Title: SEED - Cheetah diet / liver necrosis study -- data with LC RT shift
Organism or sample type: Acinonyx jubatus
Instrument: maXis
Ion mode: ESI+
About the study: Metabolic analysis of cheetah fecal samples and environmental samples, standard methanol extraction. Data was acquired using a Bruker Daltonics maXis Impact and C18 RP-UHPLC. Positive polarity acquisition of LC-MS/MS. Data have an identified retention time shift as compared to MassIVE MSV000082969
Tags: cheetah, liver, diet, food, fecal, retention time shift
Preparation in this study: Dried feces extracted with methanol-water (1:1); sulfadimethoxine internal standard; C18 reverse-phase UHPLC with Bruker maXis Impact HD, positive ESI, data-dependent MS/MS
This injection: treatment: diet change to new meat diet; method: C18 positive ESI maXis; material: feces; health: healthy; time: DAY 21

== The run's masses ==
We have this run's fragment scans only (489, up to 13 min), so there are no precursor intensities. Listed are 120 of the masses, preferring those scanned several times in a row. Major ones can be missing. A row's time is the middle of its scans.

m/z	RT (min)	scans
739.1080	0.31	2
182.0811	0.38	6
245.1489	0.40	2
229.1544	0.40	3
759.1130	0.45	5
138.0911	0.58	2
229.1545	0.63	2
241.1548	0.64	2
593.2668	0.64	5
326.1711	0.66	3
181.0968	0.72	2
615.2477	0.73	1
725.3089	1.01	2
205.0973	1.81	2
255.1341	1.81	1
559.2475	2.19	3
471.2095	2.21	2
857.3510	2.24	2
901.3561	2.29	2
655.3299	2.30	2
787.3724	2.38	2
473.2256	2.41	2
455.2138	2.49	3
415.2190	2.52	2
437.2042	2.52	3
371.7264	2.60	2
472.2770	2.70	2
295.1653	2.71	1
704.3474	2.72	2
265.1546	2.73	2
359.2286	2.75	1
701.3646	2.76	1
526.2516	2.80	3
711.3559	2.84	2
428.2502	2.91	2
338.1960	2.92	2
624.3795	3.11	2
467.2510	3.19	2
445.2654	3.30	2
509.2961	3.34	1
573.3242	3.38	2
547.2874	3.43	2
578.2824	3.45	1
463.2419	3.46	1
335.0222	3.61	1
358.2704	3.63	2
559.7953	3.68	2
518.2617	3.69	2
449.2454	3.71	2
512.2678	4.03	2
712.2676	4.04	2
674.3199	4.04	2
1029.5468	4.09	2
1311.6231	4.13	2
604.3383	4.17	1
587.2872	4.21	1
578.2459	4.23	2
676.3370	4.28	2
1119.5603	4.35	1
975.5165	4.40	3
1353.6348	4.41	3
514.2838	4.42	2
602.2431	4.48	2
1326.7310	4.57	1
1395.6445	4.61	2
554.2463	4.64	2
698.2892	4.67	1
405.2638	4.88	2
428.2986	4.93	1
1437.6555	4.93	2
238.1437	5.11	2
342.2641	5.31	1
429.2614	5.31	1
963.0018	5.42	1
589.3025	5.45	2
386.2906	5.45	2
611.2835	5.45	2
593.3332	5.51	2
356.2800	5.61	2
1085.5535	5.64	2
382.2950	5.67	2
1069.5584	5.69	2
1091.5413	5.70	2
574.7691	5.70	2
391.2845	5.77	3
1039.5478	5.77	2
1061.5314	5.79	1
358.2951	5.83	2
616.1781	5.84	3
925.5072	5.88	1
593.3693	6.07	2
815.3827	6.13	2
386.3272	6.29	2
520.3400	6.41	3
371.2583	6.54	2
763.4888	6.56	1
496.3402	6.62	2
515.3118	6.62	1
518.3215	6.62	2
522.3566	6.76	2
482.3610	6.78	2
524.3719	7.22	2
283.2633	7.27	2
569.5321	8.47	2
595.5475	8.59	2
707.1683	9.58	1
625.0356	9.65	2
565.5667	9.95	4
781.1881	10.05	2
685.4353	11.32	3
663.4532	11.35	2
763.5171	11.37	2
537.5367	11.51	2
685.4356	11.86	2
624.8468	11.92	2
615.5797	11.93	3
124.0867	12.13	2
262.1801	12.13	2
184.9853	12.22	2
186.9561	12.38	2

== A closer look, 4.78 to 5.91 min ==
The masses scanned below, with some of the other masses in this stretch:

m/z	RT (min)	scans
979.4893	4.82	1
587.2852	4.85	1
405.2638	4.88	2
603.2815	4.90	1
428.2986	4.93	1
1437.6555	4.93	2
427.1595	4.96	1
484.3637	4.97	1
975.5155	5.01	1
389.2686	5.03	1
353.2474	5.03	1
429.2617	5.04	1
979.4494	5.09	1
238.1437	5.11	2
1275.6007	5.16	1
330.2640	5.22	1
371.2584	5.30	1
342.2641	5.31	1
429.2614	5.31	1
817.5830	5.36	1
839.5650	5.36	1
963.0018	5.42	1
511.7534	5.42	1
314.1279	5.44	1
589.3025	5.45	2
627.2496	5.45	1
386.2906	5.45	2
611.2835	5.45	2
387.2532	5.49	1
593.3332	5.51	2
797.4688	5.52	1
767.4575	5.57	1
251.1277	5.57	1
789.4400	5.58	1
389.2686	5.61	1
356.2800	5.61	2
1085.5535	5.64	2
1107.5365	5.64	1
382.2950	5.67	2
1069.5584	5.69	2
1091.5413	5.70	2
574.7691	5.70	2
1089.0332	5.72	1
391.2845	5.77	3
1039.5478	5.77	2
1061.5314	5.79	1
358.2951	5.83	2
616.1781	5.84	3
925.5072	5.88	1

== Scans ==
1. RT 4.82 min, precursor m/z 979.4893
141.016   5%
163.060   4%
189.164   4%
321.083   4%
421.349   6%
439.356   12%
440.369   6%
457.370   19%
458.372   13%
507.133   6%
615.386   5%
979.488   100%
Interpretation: Likely formula C48H76O19 ([M+Na]+, ion C48H76NaO19+). A better scan would help confirm this.
Fragment ions: m/z 141.016 C4H6NaO4+; m/z 163.060 C6H11O5+; m/z 189.164 C14H21+; m/z 439.356 C30H47O2+; m/z 615.386 C34H56NaO8+; m/z 979.488 C48H76NaO19+ precursor

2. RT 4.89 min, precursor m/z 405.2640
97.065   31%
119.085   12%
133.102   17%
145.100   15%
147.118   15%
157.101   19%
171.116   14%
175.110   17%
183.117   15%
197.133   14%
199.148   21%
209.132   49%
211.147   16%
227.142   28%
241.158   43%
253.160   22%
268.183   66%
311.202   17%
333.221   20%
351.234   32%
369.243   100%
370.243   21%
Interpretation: Composition C24H37O5+; not identified further.

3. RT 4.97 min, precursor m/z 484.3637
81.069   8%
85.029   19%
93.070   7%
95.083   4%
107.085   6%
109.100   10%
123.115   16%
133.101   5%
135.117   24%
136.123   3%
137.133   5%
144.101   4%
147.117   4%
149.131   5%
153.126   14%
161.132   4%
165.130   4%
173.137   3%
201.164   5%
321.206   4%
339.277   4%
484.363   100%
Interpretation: Lipid: CAR 20:2;O2 (C27H49NO6, [M+H]+).
Fragment ions: m/z 81.069 C6H9+; m/z 85.029 C4H5O2+; m/z 93.070 C7H9+; m/z 107.085 C8H11+; m/z 133.101 C10H13+; m/z 135.117 C10H15+; m/z 137.133 C10H17+; m/z 144.101 C7H14NO2+; m/z 147.117 C11H15+; m/z 161.132 C12H17+; m/z 201.164 C15H21+; m/z 484.363 C27H50NO6+ precursor

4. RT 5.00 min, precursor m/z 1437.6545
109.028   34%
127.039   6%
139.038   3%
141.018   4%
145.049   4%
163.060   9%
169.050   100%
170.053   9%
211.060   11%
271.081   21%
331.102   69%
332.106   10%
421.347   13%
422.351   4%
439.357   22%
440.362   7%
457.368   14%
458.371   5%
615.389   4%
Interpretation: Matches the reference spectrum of soyasaponin Ab. Formula C67H104O33, ion [M+H]+, structure CC(=O)OCC1OC(OC2C(O)COC(OC3C(O)C(C)(C)CC4C5=CCC6C7(C)CCC(OC8OC(C(=O)O)C(O)C(O)C8OC8OC(CO)C(O)C(O)C8OC8OC(CO)C(O)C(O)C8O)C(C)(CO)C7CCC6(C)C5(C)CCC43C)C2O)C(OC(C)=O)C(OC(C)=O)C1OC(C)=O. No standard was run, so an isomer is possible. Compound class: Lipids and lipid-like molecules / Prenol lipids.

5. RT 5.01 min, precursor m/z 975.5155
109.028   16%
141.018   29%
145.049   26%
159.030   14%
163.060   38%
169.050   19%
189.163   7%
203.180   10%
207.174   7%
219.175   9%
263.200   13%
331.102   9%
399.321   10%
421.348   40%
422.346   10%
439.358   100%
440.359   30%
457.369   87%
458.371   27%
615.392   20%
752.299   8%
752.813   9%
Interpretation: Likely formula C48H78O20 ([M+H]+, ion C48H79O20+).
Fragment ions: m/z 109.028 C6H5O2+; m/z 141.018 C6H5O4+; m/z 145.049 C6H9O4+; m/z 163.060 C6H11O5+; m/z 169.050 C8H9O4+; m/z 189.163 C14H21+; m/z 203.180 C15H23+; m/z 207.174 C14H23O+; m/z 219.175 C15H23O+; m/z 263.200 C17H27O2+; m/z 331.102 C14H19O9+; m/z 439.358 C30H47O2+

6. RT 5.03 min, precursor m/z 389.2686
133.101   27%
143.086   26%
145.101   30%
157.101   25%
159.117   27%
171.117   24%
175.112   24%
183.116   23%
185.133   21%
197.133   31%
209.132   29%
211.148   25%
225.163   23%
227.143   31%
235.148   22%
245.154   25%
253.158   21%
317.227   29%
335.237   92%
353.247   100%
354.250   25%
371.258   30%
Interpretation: Composition C24H37O4+; not identified further. Likely class: Steroids and steroid derivatives.
Fragment ions: m/z 133.101 C10H13+; m/z 143.086 C11H11+; m/z 145.101 C11H13+; m/z 157.101 C12H13+; m/z 159.117 C12H15+; m/z 171.117 C13H15+; m/z 175.112 C12H15O+; m/z 183.116 C14H15+; m/z 185.133 C14H17+; m/z 197.133 C15H17+ (loss of C9H20O4); m/z 209.132 C16H17+; m/z 211.148 C16H19+ (loss of C8H18O4); m/z 225.163 C17H21+ (loss of C7H16O4); m/z 227.143 C16H19O+ (loss of C8H18O3); m/z 245.154 C16H21O2+ (loss of C8H16O2); m/z 317.227 C24H29+; m/z 335.237 C24H31O+ (loss of 3 H2O); m/z 353.247 C24H33O2+ (loss of 2 H2O); m/z 371.258 C24H35O3+ (loss of H2O)

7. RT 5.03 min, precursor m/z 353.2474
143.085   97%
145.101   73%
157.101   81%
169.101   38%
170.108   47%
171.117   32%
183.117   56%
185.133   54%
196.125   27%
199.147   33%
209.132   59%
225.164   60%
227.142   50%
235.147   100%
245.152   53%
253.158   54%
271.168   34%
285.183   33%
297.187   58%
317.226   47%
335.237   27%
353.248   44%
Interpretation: Composition C24H33O2+; not identified further. Likely class: Steroids and steroid derivatives.
Fragment ions: m/z 143.085 C11H11+; m/z 145.101 C11H13+; m/z 157.101 C12H13+ (loss of C12H20O2); m/z 169.101 C13H13+ (loss of C11H20O2); m/z 171.117 C13H15+ (loss of C11H18O2); m/z 183.117 C14H15+ (loss of C10H18O2); m/z 185.133 C14H17+ (loss of C10H16O2); m/z 196.125 C15H16+•; m/z 199.147 C15H19+ (loss of C9H14O2); m/z 209.132 C16H17+ (loss of C8H16O2); m/z 225.164 C17H21+ (loss of C7H12O2); m/z 227.142 C16H19O+ (loss of C8H14O); m/z 235.147 C18H19+ (loss of C6H14O2); m/z 253.158 C18H21O+ (loss of C6H12O); m/z 271.168 C18H23O2+ (loss of C6H10); m/z 317.226 C24H29+ (loss of 2 H2O); m/z 335.237 C24H31O+ (loss of H2O); m/z 353.248 C24H33O2+ precursor

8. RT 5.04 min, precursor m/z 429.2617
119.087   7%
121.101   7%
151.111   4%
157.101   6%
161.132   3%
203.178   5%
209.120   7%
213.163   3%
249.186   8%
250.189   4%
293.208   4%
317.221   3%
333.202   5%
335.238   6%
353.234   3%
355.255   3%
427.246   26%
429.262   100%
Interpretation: Ion formula probably C24H38NaO5+.

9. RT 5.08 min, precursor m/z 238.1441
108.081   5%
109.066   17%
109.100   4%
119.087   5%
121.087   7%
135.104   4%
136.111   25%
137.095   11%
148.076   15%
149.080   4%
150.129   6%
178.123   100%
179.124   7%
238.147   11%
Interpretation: Likely formula C13H19NO3 ([M+H]+, ion C13H20NO3+).
Fragment ions: m/z 108.081 C7H10N+ (loss of C6H10O3); m/z 136.111 C9H14N+ (loss of C4H6O3); m/z 137.095 C9H13O+ (loss of C4H7NO2); m/z 148.076 C9H10NO+ (loss of C4H10O2); m/z 178.123 C11H16NO+ (loss of C2H4O2)

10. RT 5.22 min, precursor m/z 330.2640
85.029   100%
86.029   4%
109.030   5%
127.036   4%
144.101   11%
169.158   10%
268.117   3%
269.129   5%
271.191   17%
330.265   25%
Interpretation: acylcarnitine; CAR 11:0; C18H35NO4; [M+H]+.
Fragment ions: m/z 85.029 C4H5O2+; m/z 169.158 C11H21O+ (loss of C7H15NO3); m/z 271.191 C15H27O4+ (loss of C3H9N); m/z 330.265 C18H36NO4+ precursor

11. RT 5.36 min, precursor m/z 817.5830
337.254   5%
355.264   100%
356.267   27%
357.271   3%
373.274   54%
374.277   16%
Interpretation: Composition C48H81O10+; not identified further. Likely class: Steroids and steroid derivatives.
Fragment ions: m/z 355.264 C24H35O2+; m/z 373.274 C24H37O3+

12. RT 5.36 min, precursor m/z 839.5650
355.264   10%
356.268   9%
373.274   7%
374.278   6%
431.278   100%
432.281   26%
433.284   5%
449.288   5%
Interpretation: Composition C48H80NaO10+; not identified further. Likely class: Steroids and steroid derivatives.
Fragment ions: m/z 373.274 C24H37O3+

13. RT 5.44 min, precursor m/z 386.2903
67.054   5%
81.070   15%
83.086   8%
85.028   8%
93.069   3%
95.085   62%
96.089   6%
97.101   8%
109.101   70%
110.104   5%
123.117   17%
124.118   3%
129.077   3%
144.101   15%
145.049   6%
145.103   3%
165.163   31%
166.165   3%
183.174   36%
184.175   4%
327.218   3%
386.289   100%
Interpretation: Likely formula C21H39NO5 ([M+H]+, ion C21H40NO5+).
Fragment ions: m/z 67.054 C5H7+; m/z 81.070 C6H9+; m/z 83.086 C6H11+; m/z 85.028 C4H5O2+; m/z 95.085 C7H11+; m/z 97.101 C7H13+; m/z 109.101 C8H13+; m/z 123.117 C9H15+; m/z 144.101 C7H14NO2+; m/z 145.049 C6H9O4+; m/z 165.163 C12H21+; m/z 183.174 C12H23O+; m/z 386.289 C21H40NO5+ precursor

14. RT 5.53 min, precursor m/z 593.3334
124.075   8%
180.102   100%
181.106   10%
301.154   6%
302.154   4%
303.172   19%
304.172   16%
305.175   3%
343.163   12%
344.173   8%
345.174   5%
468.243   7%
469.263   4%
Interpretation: [M+H]+ of C33H44N4O6; best candidate, uncertain: Urobilinogen, CCC1=C(C)C(Cc2[nH]c(Cc3[nH]c(CC4NC(=O)C(C)=C4CC)c(C)c3CCC(=O)O)c(CCC(=O)O)c2C)NC1=O. Likely class: Tetrapyrroles and derivatives.
Chance of each structure for C33H44N4O6 [M+H]+: Urobilinogen, CCC1=C(C)C(Cc2[nH]c(Cc3[nH]c(CC4NC(=O)C(C)=C4CC)c(C)c3CCC(=O)O)c(CCC(=O)O)c2C)NC1=O (0.64); CCC1=C(C)C(Cc2[nH]c(Cc3[nH]c(CC4NC(=O)C(CC)=C4C)c(C)c3CCC(=O)O)c(CCC(=O)O)c2C)NC1=O (0.06); none of these (0.30)
Fragment ions: m/z 124.075 C7H10NO+; m/z 180.102 C10H14NO2+; m/z 301.154 C17H21N2O3+; m/z 302.154 C21H20NO+; m/z 303.172 C20H21N3+•

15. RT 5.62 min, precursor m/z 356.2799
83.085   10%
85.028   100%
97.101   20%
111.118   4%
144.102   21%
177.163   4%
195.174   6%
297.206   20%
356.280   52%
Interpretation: CAR 13:1, C20H37NO4, [M+H]+; acylcarnitine by its class-specific fragments. Double-bond position and branching are not determined.
Fragment ions: m/z 83.085 C6H11+; m/z 85.028 C4H5O2+; m/z 97.101 C7H13+; m/z 144.102 C7H14NO2+; m/z 195.174 C13H23O+ (loss of C7H15NO3); m/z 297.206 C17H29O4+ (loss of C3H9N); m/z 356.280 C20H38NO4+ precursor

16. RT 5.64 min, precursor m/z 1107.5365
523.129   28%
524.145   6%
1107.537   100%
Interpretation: Ion formula probably C54H84NaO22+. A better scan would help confirm this.

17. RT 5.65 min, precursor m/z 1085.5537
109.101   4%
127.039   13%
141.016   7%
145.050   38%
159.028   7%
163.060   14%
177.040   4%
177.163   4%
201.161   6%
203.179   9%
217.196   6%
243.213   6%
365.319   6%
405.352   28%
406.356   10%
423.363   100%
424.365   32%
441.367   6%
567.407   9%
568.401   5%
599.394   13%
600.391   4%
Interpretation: Tentatively CC1=C(O)C(=O)CC(OC2CC(C)(C)CC3C4=CCC5C6(C)CCC(OC7OC(C(=O)O)C(O)C(O)C7OC7OC(CO)C(O)C(O)C7OC7OC(CO)C(O)C(O)C7O)C(C)(CO)C6CCC5(C)C4(C)CCC23C)O1 or a related isomer (C54H84O22, [M+H]+). Likely class: Prenol lipids.
Fragment ions: m/z 127.039 C6H7O3+; m/z 145.050 C6H9O4+; m/z 159.028 C6H7O5+; m/z 163.060 C6H11O5+; m/z 177.163 C13H21+; m/z 203.179 C15H23+; m/z 217.196 C16H25+; m/z 365.319 C27H41+; m/z 405.352 C30H45+; m/z 423.363 C30H47O+; m/z 599.394 C36H55O7+

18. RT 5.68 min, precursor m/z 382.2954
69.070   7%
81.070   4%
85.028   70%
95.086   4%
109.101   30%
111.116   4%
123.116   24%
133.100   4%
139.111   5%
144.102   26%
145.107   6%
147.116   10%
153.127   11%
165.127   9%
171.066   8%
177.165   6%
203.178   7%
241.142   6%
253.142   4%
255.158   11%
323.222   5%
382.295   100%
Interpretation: CAR 15:2, C22H39NO4, [M+H]+; acylcarnitine by its class-specific fragments. The chain is known only by its carbons and double bonds.
Fragment ions: m/z 69.070 C5H9+; m/z 81.070 C6H9+; m/z 85.028 C4H5O2+; m/z 95.086 C7H11+; m/z 109.101 C8H13+; m/z 111.116 C8H15+; m/z 123.116 C9H15+; m/z 133.100 C10H13+; m/z 139.111 C9H15O+; m/z 144.102 C7H14NO2+; m/z 147.116 C11H15+; m/z 153.127 C10H17O+; m/z 165.127 C11H17O+; m/z 241.142 C13H21O4+ (loss of C9H19N); m/z 323.222 C19H31O4+ (loss of C3H9N); m/z 382.295 C22H40NO4+ precursor

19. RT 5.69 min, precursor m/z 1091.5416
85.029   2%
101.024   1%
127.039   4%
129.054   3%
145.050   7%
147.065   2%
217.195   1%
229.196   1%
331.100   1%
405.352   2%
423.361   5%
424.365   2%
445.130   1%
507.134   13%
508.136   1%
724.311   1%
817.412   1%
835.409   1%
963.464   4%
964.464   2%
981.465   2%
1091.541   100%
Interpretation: Likely Soyasaponin bg, CC1=C(O)C(=O)CC(OC2CC(C)(C)CC3C4=CCC5C6(C)CCC(OC7OC(C(=O)O)C(O)C(O)C7OC7OC(CO)C(O)C(O)C7OC7OC(C)C(O)C(O)C7O)C(C)(CO)C6CCC5(C)C4(C)CCC23C)O1 or a close isomer (C54H84O21, [M+Na]+). Likely class: Prenol lipids.
Fragment ions: m/z 85.029 C4H5O2+; m/z 101.024 C4H5O3+; m/z 127.039 C6H7O3+; m/z 129.054 C6H9O3+; m/z 145.050 C6H9O4+; m/z 147.065 C6H11O4+; m/z 217.195 C16H25+; m/z 229.196 C17H25+; m/z 331.100 C12H20NaO9+; m/z 405.352 C30H45+; m/z 423.361 C30H47O+; m/z 445.130 C17H26NaO12+; m/z 1091.541 C54H84NaO21+ precursor

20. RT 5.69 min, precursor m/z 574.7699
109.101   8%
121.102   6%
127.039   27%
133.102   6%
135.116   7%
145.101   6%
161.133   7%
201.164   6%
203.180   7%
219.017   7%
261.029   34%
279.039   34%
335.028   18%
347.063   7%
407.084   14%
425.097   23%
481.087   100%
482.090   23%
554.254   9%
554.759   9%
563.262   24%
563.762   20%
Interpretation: Low-mass fragments fit 145.101 C11H13+, 127.039 C6H7O3+, 109.101 C8H13+. Formula: undetermined. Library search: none.

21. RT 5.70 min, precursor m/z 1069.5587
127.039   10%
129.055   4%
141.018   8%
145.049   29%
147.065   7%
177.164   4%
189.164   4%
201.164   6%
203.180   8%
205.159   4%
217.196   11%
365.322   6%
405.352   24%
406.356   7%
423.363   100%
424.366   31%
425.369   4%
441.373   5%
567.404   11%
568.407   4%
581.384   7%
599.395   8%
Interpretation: Elutes with scan 19, and together they fit one molecule, C54H84O21, as [M+Na]+ there and [M+H]+ here. Likely Soyasaponin bg, CC1=C(O)C(=O)CC(OC2CC(C)(C)CC3C4=CCC5C6(C)CCC(OC7OC(C(=O)O)C(O)C(O)C7OC7OC(CO)C(O)C(O)C7OC7OC(C)C(O)C(O)C7O)C(C)(CO)C6CCC5(C)C4(C)CCC23C)O1 or a close isomer (C54H84O21, [M+H]+).
Fragment ions: m/z 127.039 C6H7O3+; m/z 129.055 C6H9O3+; m/z 141.018 C6H5O4+; m/z 145.049 C6H9O4+; m/z 147.065 C6H11O4+; m/z 177.164 C13H21+; m/z 189.164 C14H21+; m/z 201.164 C15H21+; m/z 203.180 C15H23+; m/z 205.159 C14H21O+; m/z 217.196 C16H25+; m/z 405.352 C30H45+; m/z 423.363 C30H47O+; m/z 441.373 C30H49O2+; m/z 599.395 C36H55O7+

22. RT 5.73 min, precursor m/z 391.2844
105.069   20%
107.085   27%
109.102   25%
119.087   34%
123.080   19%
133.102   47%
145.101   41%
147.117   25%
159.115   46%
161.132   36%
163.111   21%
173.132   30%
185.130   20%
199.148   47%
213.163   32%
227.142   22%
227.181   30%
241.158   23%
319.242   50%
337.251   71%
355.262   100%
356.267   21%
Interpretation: Likely formula C24H38O4 ([M+H]+, ion C24H39O4+). Likely class: Steroids and steroid derivatives.
Chance of each structure: CC(CCC(=O)O)C1CCC2C3CC(=O)C4CC(O)CCC4(C)C3CCC12C as [M+H]+ (0.16); 3beta,7beta-Dihydroxychol-5-en-24-oic Acid, CC(CCC(=O)O)C1CCC2C3C(O)C=C4CC(O)CCC4(C)C3CCC12C as [M+H]+ (0.06); Muricholic acid, CC(CCC(=O)O)C1CCC2C3C(O)C(O)C4CC(O)CCC4(C)C3CCC12C as [M+H-H2O]+ (0.04); 12alpha-hydroxy-3-oxo-5beta-cholan-24-oate, CC(CCC(=O)O)C1CCC2C3CCC4CC(=O)CCC4(C)C3CC(O)C12C as [M+H]+ (0.04); none of these (0.70)
Fragment ions: m/z 105.069 C8H9+; m/z 107.085 C8H11+; m/z 123.080 C8H11O+; m/z 133.102 C10H13+; m/z 145.101 C11H13+; m/z 147.117 C11H15+; m/z 161.132 C12H17+; m/z 163.111 C11H15O+; m/z 173.132 C13H17+; m/z 199.148 C15H19+ (loss of C9H20O4); m/z 213.163 C16H21+ (loss of C8H18O4); m/z 319.242 C24H31+; m/z 355.262 C24H35O2+ (loss of 2 H2O)

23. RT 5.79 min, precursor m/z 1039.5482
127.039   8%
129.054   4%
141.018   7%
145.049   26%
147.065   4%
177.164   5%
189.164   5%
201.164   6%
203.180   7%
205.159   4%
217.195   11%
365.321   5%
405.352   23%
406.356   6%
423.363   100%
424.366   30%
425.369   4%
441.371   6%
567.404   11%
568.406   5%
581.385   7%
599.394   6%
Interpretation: Likely 3-Rha(1-2)Ara(1-2)GluA-22-DDMP Soyasaponenol B (NMR), CC1=C(O)C(=O)CC(OC2CC(C)(C)CC3C4=CCC5C6(C)CCC(OC7OC(C(=O)O)C(O)C(O)C7OC7OCC(O)C(O)C7OC7OC(C)C(O)C(O)C7O)C(C)(CO)C6CCC5(C)C4(C)CCC23C)O1 or a close isomer (C53H82O20, [M+H]+). Likely class: Organooxygen compounds.
Fragment ions: m/z 127.039 C6H7O3+; m/z 129.054 C6H9O3+; m/z 141.018 C6H5O4+; m/z 145.049 C6H9O4+; m/z 177.164 C13H21+; m/z 189.164 C14H21+; m/z 201.164 C15H21+; m/z 203.180 C15H23+; m/z 217.195 C16H25+; m/z 365.321 C27H41+; m/z 405.352 C30H45+; m/z 423.363 C30H47O+; m/z 441.371 C30H49O2+; m/z 581.385 C36H53O6+; m/z 599.394 C36H55O7+

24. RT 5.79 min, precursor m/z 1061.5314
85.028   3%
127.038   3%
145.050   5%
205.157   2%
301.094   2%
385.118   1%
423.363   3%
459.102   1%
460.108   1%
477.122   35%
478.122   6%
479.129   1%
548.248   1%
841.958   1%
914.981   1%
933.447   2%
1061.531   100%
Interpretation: Elutes with scan 23, and together they fit one molecule, C53H82O20, as [M+H]+ there and [M+Na]+ here. Tentatively 3-Rha(1-2)Ara(1-2)GluA-22-DDMP Soyasaponenol B (NMR), CC1=C(O)C(=O)CC(OC2CC(C)(C)CC3C4=CCC5C6(C)CCC(OC7OC(C(=O)O)C(O)C(O)C7OC7OCC(O)C(O)C7OC7OC(C)C(O)C(O)C7O)C(C)(CO)C6CCC5(C)C4(C)CCC23C)O1 or a related isomer (C53H82O20, [M+Na]+). Likely class: Organooxygen compounds.
Chance of each structure for C53H82O20 [M+Na]+: 3-Rha(1-2)Ara(1-2)GluA-22-DDMP Soyasaponenol B (NMR), CC1=C(O)C(=O)CC(OC2CC(C)(C)CC3C4=CCC5C6(C)CCC(OC7OC(C(=O)O)C(O)C(O)C7OC7OCC(O)C(O)C7OC7OC(C)C(O)C(O)C7O)C(C)(CO)C6CCC5(C)C4(C)CCC23C)O1 (0.42); none of these (0.58)
Fragment ions: m/z 85.028 C4H5O2+; m/z 127.038 C6H7O3+; m/z 145.050 C6H9O4+; m/z 423.363 C30H47O+; m/z 478.122 C24H23NaO9+•; m/z 1061.531 C53H82NaO20+ precursor

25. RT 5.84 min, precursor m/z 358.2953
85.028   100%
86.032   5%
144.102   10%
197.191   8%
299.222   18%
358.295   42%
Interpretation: CAR 13:0, C20H39NO4, [M+H]+; acylcarnitine by its class-specific fragments. The spectrum gives chain length, not branching or attachment site.
Fragment ions: m/z 85.028 C4H5O2+; m/z 144.102 C7H14NO2+; m/z 197.191 C13H25O+ (loss of C7H15NO3); m/z 299.222 C17H31O4+ (loss of C3H9N); m/z 358.295 C20H40NO4+ precursor

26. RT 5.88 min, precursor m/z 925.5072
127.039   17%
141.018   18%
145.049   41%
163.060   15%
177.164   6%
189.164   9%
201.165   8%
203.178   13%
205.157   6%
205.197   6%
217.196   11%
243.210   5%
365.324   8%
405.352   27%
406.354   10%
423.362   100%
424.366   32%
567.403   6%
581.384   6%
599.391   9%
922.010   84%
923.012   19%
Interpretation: Low-mass fragments fit 145.049 C6H9O4+, 141.018 C6H5O4+. Formula: undetermined. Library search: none.

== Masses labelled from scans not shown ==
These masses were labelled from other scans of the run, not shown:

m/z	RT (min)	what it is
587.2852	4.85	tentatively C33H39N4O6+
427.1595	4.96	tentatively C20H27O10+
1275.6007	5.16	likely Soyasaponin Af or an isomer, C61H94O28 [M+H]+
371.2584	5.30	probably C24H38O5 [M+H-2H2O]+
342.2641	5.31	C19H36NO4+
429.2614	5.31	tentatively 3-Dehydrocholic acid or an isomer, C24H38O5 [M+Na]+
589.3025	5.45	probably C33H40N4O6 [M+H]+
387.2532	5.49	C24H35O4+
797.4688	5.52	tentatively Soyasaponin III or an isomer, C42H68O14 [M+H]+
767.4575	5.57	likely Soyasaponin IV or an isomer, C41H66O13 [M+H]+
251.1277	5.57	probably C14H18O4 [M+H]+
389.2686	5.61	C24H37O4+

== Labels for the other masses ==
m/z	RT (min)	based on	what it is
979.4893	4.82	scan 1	probably C48H76O19 [M+Na]+
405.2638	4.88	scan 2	probably C24H37O5+
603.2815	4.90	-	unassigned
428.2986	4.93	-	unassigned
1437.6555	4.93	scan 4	putatively soyasaponin Ab or an isomer, C67H104O33 [M+H]+
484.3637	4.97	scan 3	CAR 20:2;O2, C27H49NO6 [M+H]+
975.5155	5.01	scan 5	probably C48H78O20 [M+H]+
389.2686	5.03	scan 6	C24H37O4+
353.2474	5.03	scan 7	C24H33O2+
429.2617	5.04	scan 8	tentatively C24H38NaO5+
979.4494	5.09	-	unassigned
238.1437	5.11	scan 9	probably C13H19NO3 [M+H]+
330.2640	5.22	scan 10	CAR 11:0, C18H35NO4 [M+H]+
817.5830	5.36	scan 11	C48H81O10+
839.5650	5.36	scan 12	C48H80NaO10+
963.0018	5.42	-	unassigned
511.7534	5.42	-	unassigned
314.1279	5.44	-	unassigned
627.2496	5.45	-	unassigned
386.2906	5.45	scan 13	probably C21H39NO5 [M+H]+
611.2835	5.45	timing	probably [M+Na]+ of the molecule that gives 589.3025 (C33H40N4O6)
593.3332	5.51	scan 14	tentatively Urobilinogen, C33H44N4O6 [M+H]+
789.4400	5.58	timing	probably [M+Na]+ of the molecule that gives 767.4575 (likely Soyasaponin IV or an isomer)
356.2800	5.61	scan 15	CAR 13:1, C20H37NO4 [M+H]+
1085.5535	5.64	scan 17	tentatively CC1=C(O)C(=O)CC(OC2CC(C)(C)CC3C4=CCC5C6(C)CCC(OC7OC(C(=O)O)C(O)C(O)C7OC7OC(CO)C(O)C(O)C7OC7OC(CO)C(O)C(O)C7O)C(C)(CO)C6CCC5(C)C4(C)CCC23C)O1 or an isomer, C54H84O22 [M+H]+
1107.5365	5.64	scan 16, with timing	probably [M+Na]+ of the molecule that gives 1085.5535 (C54H84O22)
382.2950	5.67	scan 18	CAR 15:2, C22H39NO4 [M+H]+
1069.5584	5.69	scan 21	likely Soyasaponin bg or an isomer, C54H84O21 [M+H]+
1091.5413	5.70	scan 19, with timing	probably [M+Na]+ of the molecule that gives 1069.5584 (likely Soyasaponin bg or an isomer)
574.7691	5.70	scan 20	unassigned
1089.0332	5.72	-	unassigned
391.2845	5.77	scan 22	probably C24H38O4 [M+H]+
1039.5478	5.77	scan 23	likely 3-Rha(1-2)Ara(1-2)GluA-22-DDMP Soyasaponenol B (NMR) or an isomer, C53H82O20 [M+H]+
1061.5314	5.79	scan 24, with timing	probably [M+Na]+ of the molecule that gives 1039.5478 (C53H82O20)
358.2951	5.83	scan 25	CAR 13:0, C20H39NO4 [M+H]+
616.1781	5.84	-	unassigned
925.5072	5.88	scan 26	unassigned

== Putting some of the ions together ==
- At 5.45 min, 2 masses probably come from one molecule, C33H40N4O6: 589.3025 [M+H]+ and 611.2835 [M+Na]+.
- At 5.57 min, 2 masses probably come from one molecule, likely Soyasaponin IV or an isomer (C41H66O13): 767.4575 [M+H]+ and 789.4400 [M+Na]+.
- At 5.64 min, 2 masses probably come from one molecule, tentatively CC1=C(O)C(=O)CC(OC2CC(C)(C)CC3C4=CCC5C6(C)CCC(OC7OC(C(=O)O)C(O)C(O)C7OC7OC(CO)C(O)C(O)C7OC7OC(CO)C(O)C(O)C7O)C(C)(CO)C6CCC5(C)C4(C)CCC23C)O1 or an isomer (C54H84O22): 1085.5535 [M+H]+ and 1107.5365 [M+Na]+.
- At 5.69 min, 2 masses probably come from one molecule, likely Soyasaponin bg or an isomer (C54H84O21): 1069.5584 [M+H]+ and 1091.5413 [M+Na]+.
- At 5.77 min, 2 masses probably come from one molecule, likely 3-Rha(1-2)Ara(1-2)GluA-22-DDMP Soyasaponenol B (NMR) or an isomer (C53H82O20): 1039.5478 [M+H]+ and 1061.5314 [M+Na]+.